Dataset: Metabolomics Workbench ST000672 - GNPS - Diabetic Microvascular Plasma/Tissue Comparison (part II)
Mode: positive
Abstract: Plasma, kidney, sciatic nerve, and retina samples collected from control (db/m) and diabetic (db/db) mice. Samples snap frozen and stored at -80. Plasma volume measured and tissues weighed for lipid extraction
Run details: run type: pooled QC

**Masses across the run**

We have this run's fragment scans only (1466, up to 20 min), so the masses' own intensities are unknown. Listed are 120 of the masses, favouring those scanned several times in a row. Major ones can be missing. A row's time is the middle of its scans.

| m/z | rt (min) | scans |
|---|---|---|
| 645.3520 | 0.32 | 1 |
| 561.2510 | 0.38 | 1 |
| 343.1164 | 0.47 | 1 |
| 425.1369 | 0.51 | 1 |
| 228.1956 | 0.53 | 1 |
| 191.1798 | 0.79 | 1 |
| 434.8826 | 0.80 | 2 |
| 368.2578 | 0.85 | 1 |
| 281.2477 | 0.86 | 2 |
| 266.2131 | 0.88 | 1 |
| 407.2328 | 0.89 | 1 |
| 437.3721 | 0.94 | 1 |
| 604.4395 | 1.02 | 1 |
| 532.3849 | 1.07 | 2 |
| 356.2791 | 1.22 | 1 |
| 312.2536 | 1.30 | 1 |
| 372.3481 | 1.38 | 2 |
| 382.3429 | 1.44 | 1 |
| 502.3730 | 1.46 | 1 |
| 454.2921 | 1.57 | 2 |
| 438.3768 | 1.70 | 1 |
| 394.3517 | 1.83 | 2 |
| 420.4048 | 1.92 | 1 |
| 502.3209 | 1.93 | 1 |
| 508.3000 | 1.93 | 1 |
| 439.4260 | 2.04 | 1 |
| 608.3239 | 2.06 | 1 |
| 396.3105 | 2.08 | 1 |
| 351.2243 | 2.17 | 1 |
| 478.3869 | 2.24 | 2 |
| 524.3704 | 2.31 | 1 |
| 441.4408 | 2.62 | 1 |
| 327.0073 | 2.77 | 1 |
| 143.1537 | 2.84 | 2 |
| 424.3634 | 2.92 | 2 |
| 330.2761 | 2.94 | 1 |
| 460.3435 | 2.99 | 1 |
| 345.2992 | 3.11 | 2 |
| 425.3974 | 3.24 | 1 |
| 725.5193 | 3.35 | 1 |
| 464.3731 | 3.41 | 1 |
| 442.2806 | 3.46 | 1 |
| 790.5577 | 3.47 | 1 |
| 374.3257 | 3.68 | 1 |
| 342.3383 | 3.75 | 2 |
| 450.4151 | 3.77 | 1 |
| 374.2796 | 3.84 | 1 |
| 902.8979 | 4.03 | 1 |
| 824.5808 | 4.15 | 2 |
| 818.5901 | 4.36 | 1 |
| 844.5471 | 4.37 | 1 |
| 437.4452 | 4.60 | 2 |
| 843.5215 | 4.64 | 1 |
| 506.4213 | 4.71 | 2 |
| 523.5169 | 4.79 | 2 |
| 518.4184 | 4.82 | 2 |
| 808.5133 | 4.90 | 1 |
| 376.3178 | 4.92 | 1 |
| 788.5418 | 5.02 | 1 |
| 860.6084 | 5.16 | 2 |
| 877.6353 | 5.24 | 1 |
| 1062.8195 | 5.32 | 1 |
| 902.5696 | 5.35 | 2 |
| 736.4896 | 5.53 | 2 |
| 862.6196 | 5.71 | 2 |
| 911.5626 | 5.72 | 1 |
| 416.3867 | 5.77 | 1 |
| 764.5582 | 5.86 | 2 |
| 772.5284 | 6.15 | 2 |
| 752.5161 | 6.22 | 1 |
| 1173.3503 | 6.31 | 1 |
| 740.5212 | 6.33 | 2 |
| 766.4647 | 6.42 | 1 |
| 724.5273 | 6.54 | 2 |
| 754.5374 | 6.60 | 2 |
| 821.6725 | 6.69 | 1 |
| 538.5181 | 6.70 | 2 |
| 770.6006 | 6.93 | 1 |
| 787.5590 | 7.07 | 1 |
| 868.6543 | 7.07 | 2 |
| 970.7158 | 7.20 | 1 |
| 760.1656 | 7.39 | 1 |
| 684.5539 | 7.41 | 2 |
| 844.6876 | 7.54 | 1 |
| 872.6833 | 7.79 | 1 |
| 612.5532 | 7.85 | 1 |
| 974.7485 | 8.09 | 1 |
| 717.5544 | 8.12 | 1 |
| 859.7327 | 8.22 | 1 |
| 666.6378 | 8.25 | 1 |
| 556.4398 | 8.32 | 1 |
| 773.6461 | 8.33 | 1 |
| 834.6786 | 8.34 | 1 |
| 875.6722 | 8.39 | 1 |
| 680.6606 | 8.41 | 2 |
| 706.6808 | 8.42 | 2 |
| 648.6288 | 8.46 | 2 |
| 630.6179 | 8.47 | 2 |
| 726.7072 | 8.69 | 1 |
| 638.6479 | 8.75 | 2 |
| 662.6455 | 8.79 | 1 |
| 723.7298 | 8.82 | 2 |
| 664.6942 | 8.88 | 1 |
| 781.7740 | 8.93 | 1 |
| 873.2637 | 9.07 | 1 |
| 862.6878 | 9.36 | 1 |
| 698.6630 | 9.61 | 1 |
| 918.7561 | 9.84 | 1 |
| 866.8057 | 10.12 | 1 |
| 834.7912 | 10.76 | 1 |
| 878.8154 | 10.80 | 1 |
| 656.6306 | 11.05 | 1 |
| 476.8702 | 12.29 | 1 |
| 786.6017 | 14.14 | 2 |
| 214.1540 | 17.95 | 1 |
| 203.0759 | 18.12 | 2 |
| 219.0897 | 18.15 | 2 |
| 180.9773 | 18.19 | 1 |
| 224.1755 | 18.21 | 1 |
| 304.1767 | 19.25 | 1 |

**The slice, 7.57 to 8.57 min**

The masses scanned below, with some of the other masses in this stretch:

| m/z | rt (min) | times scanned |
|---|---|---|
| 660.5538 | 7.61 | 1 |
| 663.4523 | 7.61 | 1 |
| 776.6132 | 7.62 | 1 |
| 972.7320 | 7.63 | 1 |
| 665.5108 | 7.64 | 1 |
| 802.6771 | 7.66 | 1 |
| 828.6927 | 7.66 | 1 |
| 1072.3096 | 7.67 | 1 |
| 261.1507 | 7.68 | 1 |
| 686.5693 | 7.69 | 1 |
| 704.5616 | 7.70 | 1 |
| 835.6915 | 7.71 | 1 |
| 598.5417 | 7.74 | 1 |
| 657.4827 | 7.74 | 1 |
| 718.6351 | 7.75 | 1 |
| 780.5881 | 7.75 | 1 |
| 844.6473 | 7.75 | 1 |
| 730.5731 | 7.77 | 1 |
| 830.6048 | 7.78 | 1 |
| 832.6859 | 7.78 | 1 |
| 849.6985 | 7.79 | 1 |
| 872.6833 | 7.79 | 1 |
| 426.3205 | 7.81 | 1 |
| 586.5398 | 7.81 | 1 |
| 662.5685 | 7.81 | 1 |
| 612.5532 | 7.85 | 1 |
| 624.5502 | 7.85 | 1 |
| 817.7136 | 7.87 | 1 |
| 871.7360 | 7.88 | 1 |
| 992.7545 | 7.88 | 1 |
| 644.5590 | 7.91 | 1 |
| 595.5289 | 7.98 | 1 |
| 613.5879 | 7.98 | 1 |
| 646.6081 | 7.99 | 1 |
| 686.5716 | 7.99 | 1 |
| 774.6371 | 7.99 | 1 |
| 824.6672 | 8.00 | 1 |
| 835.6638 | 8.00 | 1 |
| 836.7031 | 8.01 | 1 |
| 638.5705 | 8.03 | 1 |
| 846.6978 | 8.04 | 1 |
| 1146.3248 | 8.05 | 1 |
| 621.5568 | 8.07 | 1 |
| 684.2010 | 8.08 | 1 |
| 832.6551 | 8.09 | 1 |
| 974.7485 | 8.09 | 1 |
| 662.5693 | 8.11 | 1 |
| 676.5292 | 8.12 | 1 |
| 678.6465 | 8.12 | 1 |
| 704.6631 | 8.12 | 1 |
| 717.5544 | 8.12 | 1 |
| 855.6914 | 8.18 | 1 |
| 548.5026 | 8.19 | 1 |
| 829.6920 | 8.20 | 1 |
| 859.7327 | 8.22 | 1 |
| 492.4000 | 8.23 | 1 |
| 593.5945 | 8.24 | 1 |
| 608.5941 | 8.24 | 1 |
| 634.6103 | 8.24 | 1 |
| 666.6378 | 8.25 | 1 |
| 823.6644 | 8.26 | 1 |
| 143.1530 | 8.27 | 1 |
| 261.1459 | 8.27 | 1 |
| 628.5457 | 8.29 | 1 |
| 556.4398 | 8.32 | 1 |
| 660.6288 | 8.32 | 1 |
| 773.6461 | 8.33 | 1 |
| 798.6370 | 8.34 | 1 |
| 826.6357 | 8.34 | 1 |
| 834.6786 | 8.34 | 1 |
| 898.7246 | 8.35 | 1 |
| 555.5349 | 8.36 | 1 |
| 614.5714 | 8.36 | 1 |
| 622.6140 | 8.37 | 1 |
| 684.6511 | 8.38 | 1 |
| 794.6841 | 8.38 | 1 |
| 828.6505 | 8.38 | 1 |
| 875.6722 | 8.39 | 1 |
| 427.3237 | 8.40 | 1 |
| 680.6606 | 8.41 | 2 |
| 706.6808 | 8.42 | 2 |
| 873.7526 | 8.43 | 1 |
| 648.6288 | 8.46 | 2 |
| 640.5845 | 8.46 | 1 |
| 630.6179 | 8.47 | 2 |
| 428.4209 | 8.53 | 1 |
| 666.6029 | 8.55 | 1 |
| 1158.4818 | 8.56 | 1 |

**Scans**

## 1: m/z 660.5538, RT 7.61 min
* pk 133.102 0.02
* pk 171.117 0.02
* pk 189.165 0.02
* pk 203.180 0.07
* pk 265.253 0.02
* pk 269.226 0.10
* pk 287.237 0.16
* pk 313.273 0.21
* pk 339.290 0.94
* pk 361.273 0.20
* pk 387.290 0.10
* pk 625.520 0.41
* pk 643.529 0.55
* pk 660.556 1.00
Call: [M+NH4]+ of DG 38:5, C41H70O5 (rule-based lipid annotation).
Assigned peaks:
- 660.556 precursor
- 643.529 C41H71O5+ (loss of NH3)
- 625.520 C41H69O4+ (loss of H2O + NH3)
- 387.290 C25H39O3+
- 361.273 C23H37O3+
- 339.290 C21H39O3+
- 313.273 C19H37O3+
- 287.237 C20H31O+
- 269.226 C20H29+
- 203.180 C15H23+

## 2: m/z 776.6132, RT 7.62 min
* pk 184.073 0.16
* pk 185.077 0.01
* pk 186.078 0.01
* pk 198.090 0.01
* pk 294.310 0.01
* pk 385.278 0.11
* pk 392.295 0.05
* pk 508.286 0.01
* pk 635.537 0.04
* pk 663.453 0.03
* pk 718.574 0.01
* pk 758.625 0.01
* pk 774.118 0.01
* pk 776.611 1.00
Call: Lipid: PC 35:0 (C43H86NO8P, [M+H]+).
Assigned peaks:
- 776.611 precursor
- 718.574 C40H81NO7P+ (loss of C3H6O)
- 635.537 C36H76O6P+ (loss of C7H11NO2)
- 198.090 C6H17NO4P+
- 184.073 C5H15NO4P+

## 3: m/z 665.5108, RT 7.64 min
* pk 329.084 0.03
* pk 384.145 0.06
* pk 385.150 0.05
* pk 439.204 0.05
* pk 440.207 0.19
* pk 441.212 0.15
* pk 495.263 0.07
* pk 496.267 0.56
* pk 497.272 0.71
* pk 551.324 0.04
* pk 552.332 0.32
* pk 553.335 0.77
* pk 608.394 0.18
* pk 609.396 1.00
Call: Elutes with scan 1, and the two masses fit one molecule, C41H70O5, as [M+NH4]+ there and [M+Na]+ here. So this ion is probably C41H70NaO5+.

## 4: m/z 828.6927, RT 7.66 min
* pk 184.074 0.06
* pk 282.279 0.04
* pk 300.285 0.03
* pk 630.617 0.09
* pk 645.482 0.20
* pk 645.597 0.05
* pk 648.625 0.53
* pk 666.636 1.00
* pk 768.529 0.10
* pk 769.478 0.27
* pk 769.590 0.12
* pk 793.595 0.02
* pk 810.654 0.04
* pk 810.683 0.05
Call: [M+H]+ of HexCer 42:1;O3, C48H93NO9. (p = 0.90).
Assigned peaks:
- 810.683 C48H92NO8+ (loss of H2O)
- 666.636 C42H84NO4+ (loss of C6H10O5)
- 648.625 C46H80O+•
- 630.617 C42H80NO2+ (loss of C6H14O7)

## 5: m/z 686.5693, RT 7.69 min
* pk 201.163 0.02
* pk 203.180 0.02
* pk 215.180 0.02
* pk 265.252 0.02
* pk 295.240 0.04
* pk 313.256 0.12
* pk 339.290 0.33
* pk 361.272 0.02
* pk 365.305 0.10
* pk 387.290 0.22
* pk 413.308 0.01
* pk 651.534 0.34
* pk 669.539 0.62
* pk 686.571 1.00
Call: The fragments point to diacylglycerol: DG 18:1_22:5, C43H72O5, [M+NH4]+. Double-bond positions are not determined.
Assigned peaks:
- 686.571 precursor
- 651.534 C43H71O4+ (loss of H2O + NH3)
- 387.290 C25H39O3+
- 365.305 C23H41O3+
- 339.290 C21H39O3+
- 295.240 C22H31+

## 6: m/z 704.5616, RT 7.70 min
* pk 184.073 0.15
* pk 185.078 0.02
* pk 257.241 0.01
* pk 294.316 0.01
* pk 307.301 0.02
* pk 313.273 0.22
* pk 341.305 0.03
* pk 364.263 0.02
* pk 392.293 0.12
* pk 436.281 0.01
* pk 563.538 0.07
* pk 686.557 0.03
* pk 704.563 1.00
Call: Ion formula C39H79NO7P+; adduct and structure open. (p = 0.99).
Assigned peaks:
- 704.563 precursor
- 563.538 C37H71O3+ (loss of C2H8NO4P)
- 436.281 C21H43NO6P+
- 392.293 C20H43NO4P+
- 341.305 C21H41O3+
- 313.273 C19H37O3+
- 307.301 C21H39O+
- 294.316 C20H40N+
- 184.073 C5H15NO4P+

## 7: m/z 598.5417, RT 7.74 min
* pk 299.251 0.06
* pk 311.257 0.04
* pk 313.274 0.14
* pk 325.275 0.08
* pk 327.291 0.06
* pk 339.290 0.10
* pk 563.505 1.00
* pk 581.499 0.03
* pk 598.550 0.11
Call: Likely formula C36H68O5 ([M+NH4]+, ion C36H72NO5+). (p = 0.98).
Assigned peaks:
- 563.505 C36H67O4+ (loss of H2O + NH3)
- 339.290 C21H39O3+
- 327.291 C20H39O3+
- 325.275 C20H37O3+
- 313.274 C19H37O3+
- 311.257 C19H35O3+

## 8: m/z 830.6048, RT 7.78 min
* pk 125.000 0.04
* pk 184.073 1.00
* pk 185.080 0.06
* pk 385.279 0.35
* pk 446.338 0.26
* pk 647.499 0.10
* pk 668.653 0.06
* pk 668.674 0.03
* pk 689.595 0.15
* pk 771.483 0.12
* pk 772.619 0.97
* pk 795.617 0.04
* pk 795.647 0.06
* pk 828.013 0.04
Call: Ion formula C49H85NO7P+; adduct and structure open. (p = 0.97). Likely class: Glycerophospholipids.
Assigned peaks:
- 647.499 C36H72O7P+ (loss of C13H13N)
- 446.338 C24H49NO4P+
- 385.279 C28H35N+•
- 185.080 C9H13O4+
- 184.073 C5H15NO4P+

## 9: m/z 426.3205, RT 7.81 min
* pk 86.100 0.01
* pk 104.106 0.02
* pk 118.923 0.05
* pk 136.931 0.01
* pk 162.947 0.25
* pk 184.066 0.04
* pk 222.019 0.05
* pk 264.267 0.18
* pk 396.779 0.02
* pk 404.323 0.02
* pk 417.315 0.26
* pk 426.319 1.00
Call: Neutral losses: C6H10O5 to 264.267. Small ions: 104.106 C5H14NO+. Formula: undetermined. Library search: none.

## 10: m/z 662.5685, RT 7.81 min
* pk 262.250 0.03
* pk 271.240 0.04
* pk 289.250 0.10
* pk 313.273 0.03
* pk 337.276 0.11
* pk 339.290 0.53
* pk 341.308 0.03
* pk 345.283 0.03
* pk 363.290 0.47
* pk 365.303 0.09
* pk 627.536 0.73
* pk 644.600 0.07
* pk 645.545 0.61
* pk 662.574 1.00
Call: Level 3: DG 18:1_20:3 | C41H72O5 | [M+NH4]+.
Assigned peaks:
- 662.574 precursor
- 645.545 C41H73O5+ (loss of NH3)
- 627.536 C41H71O4+ (loss of H2O + NH3)
- 363.290 C23H39O3+
- 339.290 C21H39O3+
- 337.276 C21H37O3+
- 313.273 C19H37O3+

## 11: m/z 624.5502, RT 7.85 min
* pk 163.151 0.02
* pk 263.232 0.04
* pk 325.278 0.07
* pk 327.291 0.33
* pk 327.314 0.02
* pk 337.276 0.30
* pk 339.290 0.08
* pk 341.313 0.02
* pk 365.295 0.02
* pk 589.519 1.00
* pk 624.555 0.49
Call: Ion formula C38H74NO5+; adduct and structure open. (p = 1.00).
Assigned peaks:
- 624.555 precursor
- 589.519 C38H69O4+ (loss of H2O + NH3)
- 339.290 C21H39O3+
- 327.291 C20H39O3+

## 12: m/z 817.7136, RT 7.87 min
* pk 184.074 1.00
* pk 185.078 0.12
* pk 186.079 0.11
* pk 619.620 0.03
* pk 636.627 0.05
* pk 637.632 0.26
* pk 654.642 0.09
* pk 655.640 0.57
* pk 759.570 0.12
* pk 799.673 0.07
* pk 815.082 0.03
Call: [M+H]+ of SM 42:0;O2, C47H97N2O6P (rule-based lipid annotation).
Assigned peaks:
- 637.632 C45H81O+
- 636.627 C41H82NO3+ (loss of C6H16NO3P)
- 184.074 C5H15NO4P+

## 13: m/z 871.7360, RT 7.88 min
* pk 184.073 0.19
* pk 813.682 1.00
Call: Best ion formula, uncertain: C50H99N2O9+. This ion alone may not settle the call. (p = 0.70).
Assigned peaks:
- 813.682 C48H93O9+ (loss of C2H6N2)

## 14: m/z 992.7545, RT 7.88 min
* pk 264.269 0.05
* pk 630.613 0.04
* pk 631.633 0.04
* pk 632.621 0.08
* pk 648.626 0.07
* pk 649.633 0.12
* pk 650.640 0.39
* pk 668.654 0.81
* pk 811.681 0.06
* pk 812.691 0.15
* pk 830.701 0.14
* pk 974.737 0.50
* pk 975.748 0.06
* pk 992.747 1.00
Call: Neutral losses: C6H10O5 to 830.701, C6H12O6 to 812.691, C12H20O10 to 668.654. Formula: undetermined. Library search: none.

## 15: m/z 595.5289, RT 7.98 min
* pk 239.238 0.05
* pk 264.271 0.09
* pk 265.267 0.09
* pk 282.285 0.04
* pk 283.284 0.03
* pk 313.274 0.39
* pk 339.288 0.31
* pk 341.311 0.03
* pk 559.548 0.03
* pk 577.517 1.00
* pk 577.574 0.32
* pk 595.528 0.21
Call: Likely formula C37H70O5 ([M+H]+, ion C37H71O5+). (p = 0.98). Likely class: Glycerolipids.
Assigned peaks:
- 595.528 precursor
- 577.517 C37H69O4+ (loss of H2O)
- 339.288 C21H39O3+
- 313.274 C19H37O3+
- 239.238 C16H31O+

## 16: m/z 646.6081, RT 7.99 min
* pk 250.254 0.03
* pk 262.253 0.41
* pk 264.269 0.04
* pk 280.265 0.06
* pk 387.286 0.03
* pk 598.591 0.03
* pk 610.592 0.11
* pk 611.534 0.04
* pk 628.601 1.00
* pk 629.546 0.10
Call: Likely formula C42H79NO3 ([M+H]+, ion C42H80NO3+). (p = 0.98).
Assigned peaks:
- 628.601 C42H78NO2+ (loss of H2O)
- 610.592 C42H76NO+ (loss of 2 H2O)
- 280.265 C18H34NO+
- 264.269 C18H34N+
- 262.253 C18H32N+

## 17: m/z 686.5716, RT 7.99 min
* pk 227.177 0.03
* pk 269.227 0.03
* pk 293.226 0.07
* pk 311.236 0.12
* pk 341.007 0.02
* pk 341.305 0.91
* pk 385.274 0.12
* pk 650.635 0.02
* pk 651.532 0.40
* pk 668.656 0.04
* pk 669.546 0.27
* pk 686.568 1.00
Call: Best ion formula, uncertain: C43H76NO5+.
Assigned peaks:
- 686.568 precursor
- 669.546 C43H73O5+ (loss of NH3)
- 651.532 C43H71O4+ (loss of H2O + NH3)
- 385.274 C25H37O3+
- 341.305 C21H41O3+
- 311.236 C22H31O+
- 293.226 C22H29+

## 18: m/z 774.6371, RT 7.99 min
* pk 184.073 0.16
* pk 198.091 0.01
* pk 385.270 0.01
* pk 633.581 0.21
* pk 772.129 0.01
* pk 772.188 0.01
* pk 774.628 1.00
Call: Level 3: PC O-36:1 | C44H88NO7P | [M+H]+.
Assigned peaks:
- 633.581 C41H77O4+
- 385.270 C18H42O6P+
- 184.073 C5H15NO4P+

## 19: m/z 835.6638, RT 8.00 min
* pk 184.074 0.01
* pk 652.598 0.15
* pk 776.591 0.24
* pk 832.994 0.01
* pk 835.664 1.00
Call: [M+Na]+ of SM 42:2;O2, C47H93N2O6P. (p = 0.99).
Assigned peaks:
- 835.664 precursor
- 776.591 C44H84NNaO6P+ (loss of C3H9N)

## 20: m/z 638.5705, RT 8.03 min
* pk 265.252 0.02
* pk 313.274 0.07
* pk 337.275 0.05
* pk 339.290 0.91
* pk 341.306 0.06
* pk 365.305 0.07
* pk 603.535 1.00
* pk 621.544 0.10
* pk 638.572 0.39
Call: DG 18:1_18:1, C39H72O5, [M+NH4]+; diacylglycerol by its class-specific fragments. Chain lengths come from the fragments; sn-positions and double-bond positions are open.
Assigned peaks:
- 638.572 precursor
- 621.544 C39H73O5+ (loss of NH3)
- 603.535 C39H71O4+ (loss of H2O + NH3)
- 365.305 C23H41O3+
- 341.306 C21H41O3+
- 339.290 C21H39O3+
- 337.275 C21H37O3+
- 313.274 C19H37O3+

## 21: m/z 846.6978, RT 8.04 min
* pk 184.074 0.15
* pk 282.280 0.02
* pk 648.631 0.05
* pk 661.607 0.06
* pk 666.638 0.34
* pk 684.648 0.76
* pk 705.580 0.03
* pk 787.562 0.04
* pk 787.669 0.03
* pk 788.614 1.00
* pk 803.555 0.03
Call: Ion formula C48H96NO10+; adduct and structure open. (p = 1.00).
Assigned peaks:
- 684.648 C42H86NO5+ (loss of C6H10O5)
- 666.638 C42H84NO4+ (loss of C6H12O6)
- 648.631 C42H82NO3+ (loss of C6H14O7)

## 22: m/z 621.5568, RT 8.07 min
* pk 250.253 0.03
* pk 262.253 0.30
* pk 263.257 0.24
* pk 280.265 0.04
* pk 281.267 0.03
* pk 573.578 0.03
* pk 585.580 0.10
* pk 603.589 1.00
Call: Best ion formula, uncertain: C38H73N2O4+. Much of the strong signal is not assigned to this ion.

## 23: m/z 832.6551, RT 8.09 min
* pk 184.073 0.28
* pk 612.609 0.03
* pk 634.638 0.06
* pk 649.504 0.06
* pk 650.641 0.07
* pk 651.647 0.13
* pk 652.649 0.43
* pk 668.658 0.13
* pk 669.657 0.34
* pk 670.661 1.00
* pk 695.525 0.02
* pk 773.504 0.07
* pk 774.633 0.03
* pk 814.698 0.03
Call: Best ion formula, uncertain: C50H91NO6P+. (p = 0.63).
Assigned peaks:
- 669.657 C46H85O2+ (loss of C4H6NO4P)
- 651.647 C46H83O+ (loss of C4H8NO5P)
- 184.073 C5H15NO4P+

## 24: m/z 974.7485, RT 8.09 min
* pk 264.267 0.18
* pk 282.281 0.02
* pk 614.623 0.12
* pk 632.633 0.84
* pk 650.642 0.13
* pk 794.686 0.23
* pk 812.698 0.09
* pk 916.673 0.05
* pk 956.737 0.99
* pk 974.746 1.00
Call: Likely formula C54H103NO13 ([M+H]+, ion C54H104NO13+). (p = 1.00).
Assigned peaks:
- 974.746 precursor
- 956.737 C54H102NO12+ (loss of H2O)
- 916.673 C50H94NO13+ (loss of C4H10)
- 812.698 C48H94NO8+ (loss of C6H10O5)
- 794.686 C48H92NO7+ (loss of C6H12O6)
- 650.642 C42H84NO3+
- 632.633 C42H82NO2+
- 614.623 C42H80NO+
- 264.267 C18H34N+

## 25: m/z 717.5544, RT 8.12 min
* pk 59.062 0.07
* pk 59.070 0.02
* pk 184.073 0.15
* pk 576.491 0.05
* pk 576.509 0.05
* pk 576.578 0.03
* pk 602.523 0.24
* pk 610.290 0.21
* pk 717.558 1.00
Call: Best ion formula, uncertain: C39H78N2O7P+.

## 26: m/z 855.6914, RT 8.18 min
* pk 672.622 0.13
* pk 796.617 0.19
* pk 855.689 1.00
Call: Probably SM 42:0;O3, C47H97N2O7P, as [M+Na]+. (p = 0.87).
Assigned peaks:
- 855.689 precursor
- 796.617 C44H88NNaO7P+ (loss of C3H9N)

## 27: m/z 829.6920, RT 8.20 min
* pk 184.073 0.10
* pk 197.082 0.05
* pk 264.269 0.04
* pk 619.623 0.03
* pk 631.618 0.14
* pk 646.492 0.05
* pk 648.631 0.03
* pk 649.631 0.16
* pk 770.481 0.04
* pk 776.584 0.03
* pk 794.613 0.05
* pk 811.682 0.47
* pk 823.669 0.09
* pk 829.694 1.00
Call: A weak lead: HexCer 41:2;O3, C47H89NO9, [M+NH4]+. (p = 0.52).
Assigned peaks:
- 829.694 precursor
- 811.682 C47H91N2O8+ (loss of H2O)
- 649.631 C46H81O+
- 648.631 C42H82NO3+ (loss of C5H11NO6)
- 646.492 C35H68NO9+ (loss of C12H25N)
- 264.269 C18H34N+
- 197.082 C10H13O4+

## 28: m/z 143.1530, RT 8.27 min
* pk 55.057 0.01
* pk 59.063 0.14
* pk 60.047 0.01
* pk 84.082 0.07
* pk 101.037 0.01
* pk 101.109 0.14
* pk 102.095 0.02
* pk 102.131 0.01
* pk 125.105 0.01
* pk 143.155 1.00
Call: Best ion formula, uncertain: C8H19N2+. The call may need more than this one scan.

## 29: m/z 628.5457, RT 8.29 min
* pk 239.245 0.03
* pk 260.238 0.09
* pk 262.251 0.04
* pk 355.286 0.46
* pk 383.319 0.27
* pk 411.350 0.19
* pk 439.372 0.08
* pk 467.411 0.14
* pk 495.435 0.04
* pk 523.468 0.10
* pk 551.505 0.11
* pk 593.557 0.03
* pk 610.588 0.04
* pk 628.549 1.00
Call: Likely formula C37H70O6 ([M+NH4]+, ion C37H74NO6+). A better scan would help confirm this. (p = 0.89).
Assigned peaks:
- 628.549 precursor
- 551.505 C35H67O4+ (loss of C2H7NO2)
- 467.411 C29H55O4+ (loss of C8H19NO2)
- 411.350 C25H47O4+
- 355.286 C21H39O4+
- 260.238 C18H30N+

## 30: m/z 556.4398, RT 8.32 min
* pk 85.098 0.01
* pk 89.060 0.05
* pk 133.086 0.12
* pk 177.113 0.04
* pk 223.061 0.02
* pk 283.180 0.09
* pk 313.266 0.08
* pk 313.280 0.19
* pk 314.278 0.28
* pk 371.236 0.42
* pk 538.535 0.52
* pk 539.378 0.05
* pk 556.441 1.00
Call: Best ion formula, uncertain: C28H62NO9+.

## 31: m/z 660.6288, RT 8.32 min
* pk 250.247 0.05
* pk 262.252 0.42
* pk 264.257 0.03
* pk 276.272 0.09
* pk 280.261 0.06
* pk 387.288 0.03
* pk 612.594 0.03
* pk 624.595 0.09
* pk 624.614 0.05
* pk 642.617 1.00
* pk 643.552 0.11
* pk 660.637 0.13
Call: Neutral losses: H2O to 642.617. Tentative formulas, best first: C43H82NO3+ 0.96. If right, neutral C43H81NO3, [M+H]+. Assuming C43H82NO3+: fragment formulas: 642.617 C43H80NO2+, 262.252 C18H32N+. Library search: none.

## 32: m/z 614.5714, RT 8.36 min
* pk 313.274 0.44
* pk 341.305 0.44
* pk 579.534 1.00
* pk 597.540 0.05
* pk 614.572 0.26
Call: Lipid: DG 16:0_18:0 (C37H72O5, [M+NH4]+).
Assigned peaks:
- 614.572 precursor
- 579.534 C37H71O4+ (loss of H2O + NH3)
- 341.305 C21H41O3+
- 313.274 C19H37O3+

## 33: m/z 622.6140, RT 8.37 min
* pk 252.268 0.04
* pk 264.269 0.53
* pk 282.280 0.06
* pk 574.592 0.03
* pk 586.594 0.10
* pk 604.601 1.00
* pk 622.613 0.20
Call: [M+H]+ of Cer 18:1;O2/22:0, C40H79NO3 (rule-based lipid annotation).
Assigned peaks:
- 622.613 precursor
- 604.601 C40H78NO2+ (loss of H2O)
- 586.594 C40H76NO+ (loss of 2 H2O)
- 282.280 C18H36NO+
- 264.269 C18H34N+
- 252.268 C17H34N+

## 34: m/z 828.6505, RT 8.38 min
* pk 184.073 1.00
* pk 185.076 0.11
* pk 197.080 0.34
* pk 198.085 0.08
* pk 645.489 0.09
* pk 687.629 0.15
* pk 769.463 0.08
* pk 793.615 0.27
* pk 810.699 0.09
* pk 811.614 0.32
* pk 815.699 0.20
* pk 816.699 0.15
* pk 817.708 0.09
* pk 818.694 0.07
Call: Best ion formula, uncertain: C47H91NO8P+. (p = 0.73).
Assigned peaks:
- 793.615 C47H86O7P+ (loss of H2O + NH3)
- 687.629 C45H83O4+ (loss of C2H8NO4P)
- 645.489 C36H70O7P+ (loss of C11H21NO)
- 197.080 C10H13O4+
- 184.073 C5H15NO4P+

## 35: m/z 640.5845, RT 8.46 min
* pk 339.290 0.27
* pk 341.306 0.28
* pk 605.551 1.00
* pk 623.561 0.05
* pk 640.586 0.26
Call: Lipid: DG 18:0_18:1 (C39H74O5, [M+NH4]+).
Assigned peaks:
- 640.586 precursor
- 623.561 C39H75O5+ (loss of NH3)
- 605.551 C39H73O4+ (loss of H2O + NH3)
- 341.306 C21H41O3+
- 339.290 C21H39O3+

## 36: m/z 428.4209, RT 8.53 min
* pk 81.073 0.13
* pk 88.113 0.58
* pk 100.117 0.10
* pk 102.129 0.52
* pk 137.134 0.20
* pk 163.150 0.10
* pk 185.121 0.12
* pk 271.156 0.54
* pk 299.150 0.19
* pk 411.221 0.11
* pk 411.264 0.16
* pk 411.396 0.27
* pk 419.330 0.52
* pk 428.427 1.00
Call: Neutral losses: NH3 to 411.396. Small ions: 88.113 C5H14N+. Formula: undetermined. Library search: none.

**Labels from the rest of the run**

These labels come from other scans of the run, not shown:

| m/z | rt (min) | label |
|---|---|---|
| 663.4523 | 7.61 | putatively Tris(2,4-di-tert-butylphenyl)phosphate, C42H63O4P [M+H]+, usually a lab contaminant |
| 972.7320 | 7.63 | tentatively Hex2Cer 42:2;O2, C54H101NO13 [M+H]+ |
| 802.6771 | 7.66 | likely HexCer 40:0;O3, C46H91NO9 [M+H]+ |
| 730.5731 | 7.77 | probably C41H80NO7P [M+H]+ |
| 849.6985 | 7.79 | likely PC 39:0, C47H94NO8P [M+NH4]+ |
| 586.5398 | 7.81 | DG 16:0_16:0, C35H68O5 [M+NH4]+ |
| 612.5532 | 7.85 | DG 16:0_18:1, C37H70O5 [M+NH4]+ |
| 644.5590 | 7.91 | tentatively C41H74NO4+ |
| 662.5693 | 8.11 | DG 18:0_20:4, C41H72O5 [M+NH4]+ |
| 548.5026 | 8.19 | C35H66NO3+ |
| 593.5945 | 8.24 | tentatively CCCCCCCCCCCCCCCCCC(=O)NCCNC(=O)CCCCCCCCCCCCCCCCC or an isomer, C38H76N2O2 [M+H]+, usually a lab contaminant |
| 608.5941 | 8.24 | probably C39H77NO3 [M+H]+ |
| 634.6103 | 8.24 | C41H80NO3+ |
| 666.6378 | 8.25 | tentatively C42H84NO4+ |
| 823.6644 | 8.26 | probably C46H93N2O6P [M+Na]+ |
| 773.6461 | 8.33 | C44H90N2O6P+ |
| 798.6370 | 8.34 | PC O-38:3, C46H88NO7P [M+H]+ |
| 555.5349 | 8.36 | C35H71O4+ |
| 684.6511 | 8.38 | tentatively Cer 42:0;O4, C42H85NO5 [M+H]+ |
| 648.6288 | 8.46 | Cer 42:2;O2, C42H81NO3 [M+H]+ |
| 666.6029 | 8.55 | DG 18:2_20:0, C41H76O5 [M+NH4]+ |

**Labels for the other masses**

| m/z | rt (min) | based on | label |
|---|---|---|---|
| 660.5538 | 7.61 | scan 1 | DG 38:5, C41H70O5 [M+NH4]+ |
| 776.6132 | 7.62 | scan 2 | PC 35:0, C43H86NO8P [M+H]+ |
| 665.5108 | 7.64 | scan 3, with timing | probably [M+Na]+ of the molecule that gives 660.5538 (DG 38:5) |
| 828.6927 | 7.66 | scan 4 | HexCer 42:1;O3, C48H93NO9 [M+H]+ |
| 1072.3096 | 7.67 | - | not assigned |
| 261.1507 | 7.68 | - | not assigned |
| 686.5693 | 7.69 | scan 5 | DG 18:1_22:5, C43H72O5 [M+NH4]+ |
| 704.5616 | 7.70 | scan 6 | C39H79NO7P+ |
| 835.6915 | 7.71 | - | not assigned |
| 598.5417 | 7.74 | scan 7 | probably C36H68O5 [M+NH4]+ |
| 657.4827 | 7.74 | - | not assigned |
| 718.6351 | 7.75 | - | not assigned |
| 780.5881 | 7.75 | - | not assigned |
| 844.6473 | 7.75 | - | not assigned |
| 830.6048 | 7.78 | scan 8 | C49H85NO7P+ |
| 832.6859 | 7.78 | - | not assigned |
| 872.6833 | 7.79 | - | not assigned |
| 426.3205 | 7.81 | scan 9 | not assigned |
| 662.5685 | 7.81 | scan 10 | DG 18:1_20:3, C41H72O5 [M+NH4]+ |
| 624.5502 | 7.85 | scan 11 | C38H74NO5+ |
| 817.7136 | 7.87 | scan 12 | SM 42:0;O2, C47H97N2O6P [M+H]+ |
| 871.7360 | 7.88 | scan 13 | tentatively C50H99N2O9+ |
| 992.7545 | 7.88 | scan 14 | not assigned |
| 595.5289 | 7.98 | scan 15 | probably C37H70O5 [M+H]+ |
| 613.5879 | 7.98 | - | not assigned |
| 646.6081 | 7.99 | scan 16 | probably C42H79NO3 [M+H]+ |
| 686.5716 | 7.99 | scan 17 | tentatively C43H76NO5+ |
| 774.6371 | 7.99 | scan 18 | PC O-36:1, C44H88NO7P [M+H]+ |
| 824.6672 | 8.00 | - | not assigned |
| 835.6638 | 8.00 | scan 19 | SM 42:2;O2, C47H93N2O6P [M+Na]+ |
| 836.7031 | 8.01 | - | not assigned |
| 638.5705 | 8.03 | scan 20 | DG 18:1_18:1, C39H72O5 [M+NH4]+ |
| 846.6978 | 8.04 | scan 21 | C48H96NO10+ |
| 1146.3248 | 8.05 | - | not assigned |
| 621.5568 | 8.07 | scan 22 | tentatively C38H73N2O4+ (the spectrum may be mixed) |
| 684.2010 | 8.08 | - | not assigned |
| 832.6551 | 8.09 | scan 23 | tentatively C50H91NO6P+ |
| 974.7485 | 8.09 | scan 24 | probably C54H103NO13 [M+H]+ |
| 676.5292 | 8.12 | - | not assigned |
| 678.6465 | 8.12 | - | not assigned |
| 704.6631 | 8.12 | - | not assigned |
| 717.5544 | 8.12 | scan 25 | tentatively C39H78N2O7P+ |
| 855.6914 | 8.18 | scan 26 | likely SM 42:0;O3, C47H97N2O7P [M+Na]+ |
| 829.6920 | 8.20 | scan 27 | tentatively HexCer 41:2;O3, C47H89NO9 [M+NH4]+ |
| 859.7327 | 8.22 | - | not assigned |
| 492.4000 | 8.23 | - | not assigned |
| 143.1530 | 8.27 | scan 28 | tentatively C8H19N2+ |
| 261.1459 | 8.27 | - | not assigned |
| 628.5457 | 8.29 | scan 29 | probably C37H70O6 [M+NH4]+ |
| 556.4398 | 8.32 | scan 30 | tentatively C28H62NO9+ |
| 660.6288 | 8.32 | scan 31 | not assigned |
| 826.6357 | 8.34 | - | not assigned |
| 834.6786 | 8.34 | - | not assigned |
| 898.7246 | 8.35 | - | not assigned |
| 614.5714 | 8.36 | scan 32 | DG 16:0_18:0, C37H72O5 [M+NH4]+ |
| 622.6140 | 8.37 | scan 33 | Cer 18:1;O2/22:0, C40H79NO3 [M+H]+ |
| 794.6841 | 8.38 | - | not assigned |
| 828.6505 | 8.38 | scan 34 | tentatively C47H91NO8P+ |
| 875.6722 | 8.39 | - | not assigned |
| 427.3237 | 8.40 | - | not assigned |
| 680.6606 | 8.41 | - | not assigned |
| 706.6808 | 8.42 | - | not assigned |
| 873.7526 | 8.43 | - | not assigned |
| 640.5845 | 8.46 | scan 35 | DG 18:0_18:1, C39H74O5 [M+NH4]+ |
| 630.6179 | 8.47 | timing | probably [M+H-H2O]+ of the molecule that gives 648.6288 (Cer 42:2;O2) |
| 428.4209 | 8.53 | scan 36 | not assigned |
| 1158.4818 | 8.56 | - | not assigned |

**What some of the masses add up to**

- At 7.61 min, 2 masses probably come from one molecule, DG 38:5 (C41H70O5): 660.5538 [M+NH4]+ and 665.5108 [M+Na]+.
- At 8.46 min, 2 masses probably come from one molecule, Cer 42:2;O2 (C42H81NO3): 648.6288 [M+H]+ and 630.6179 [M+H-H2O]+.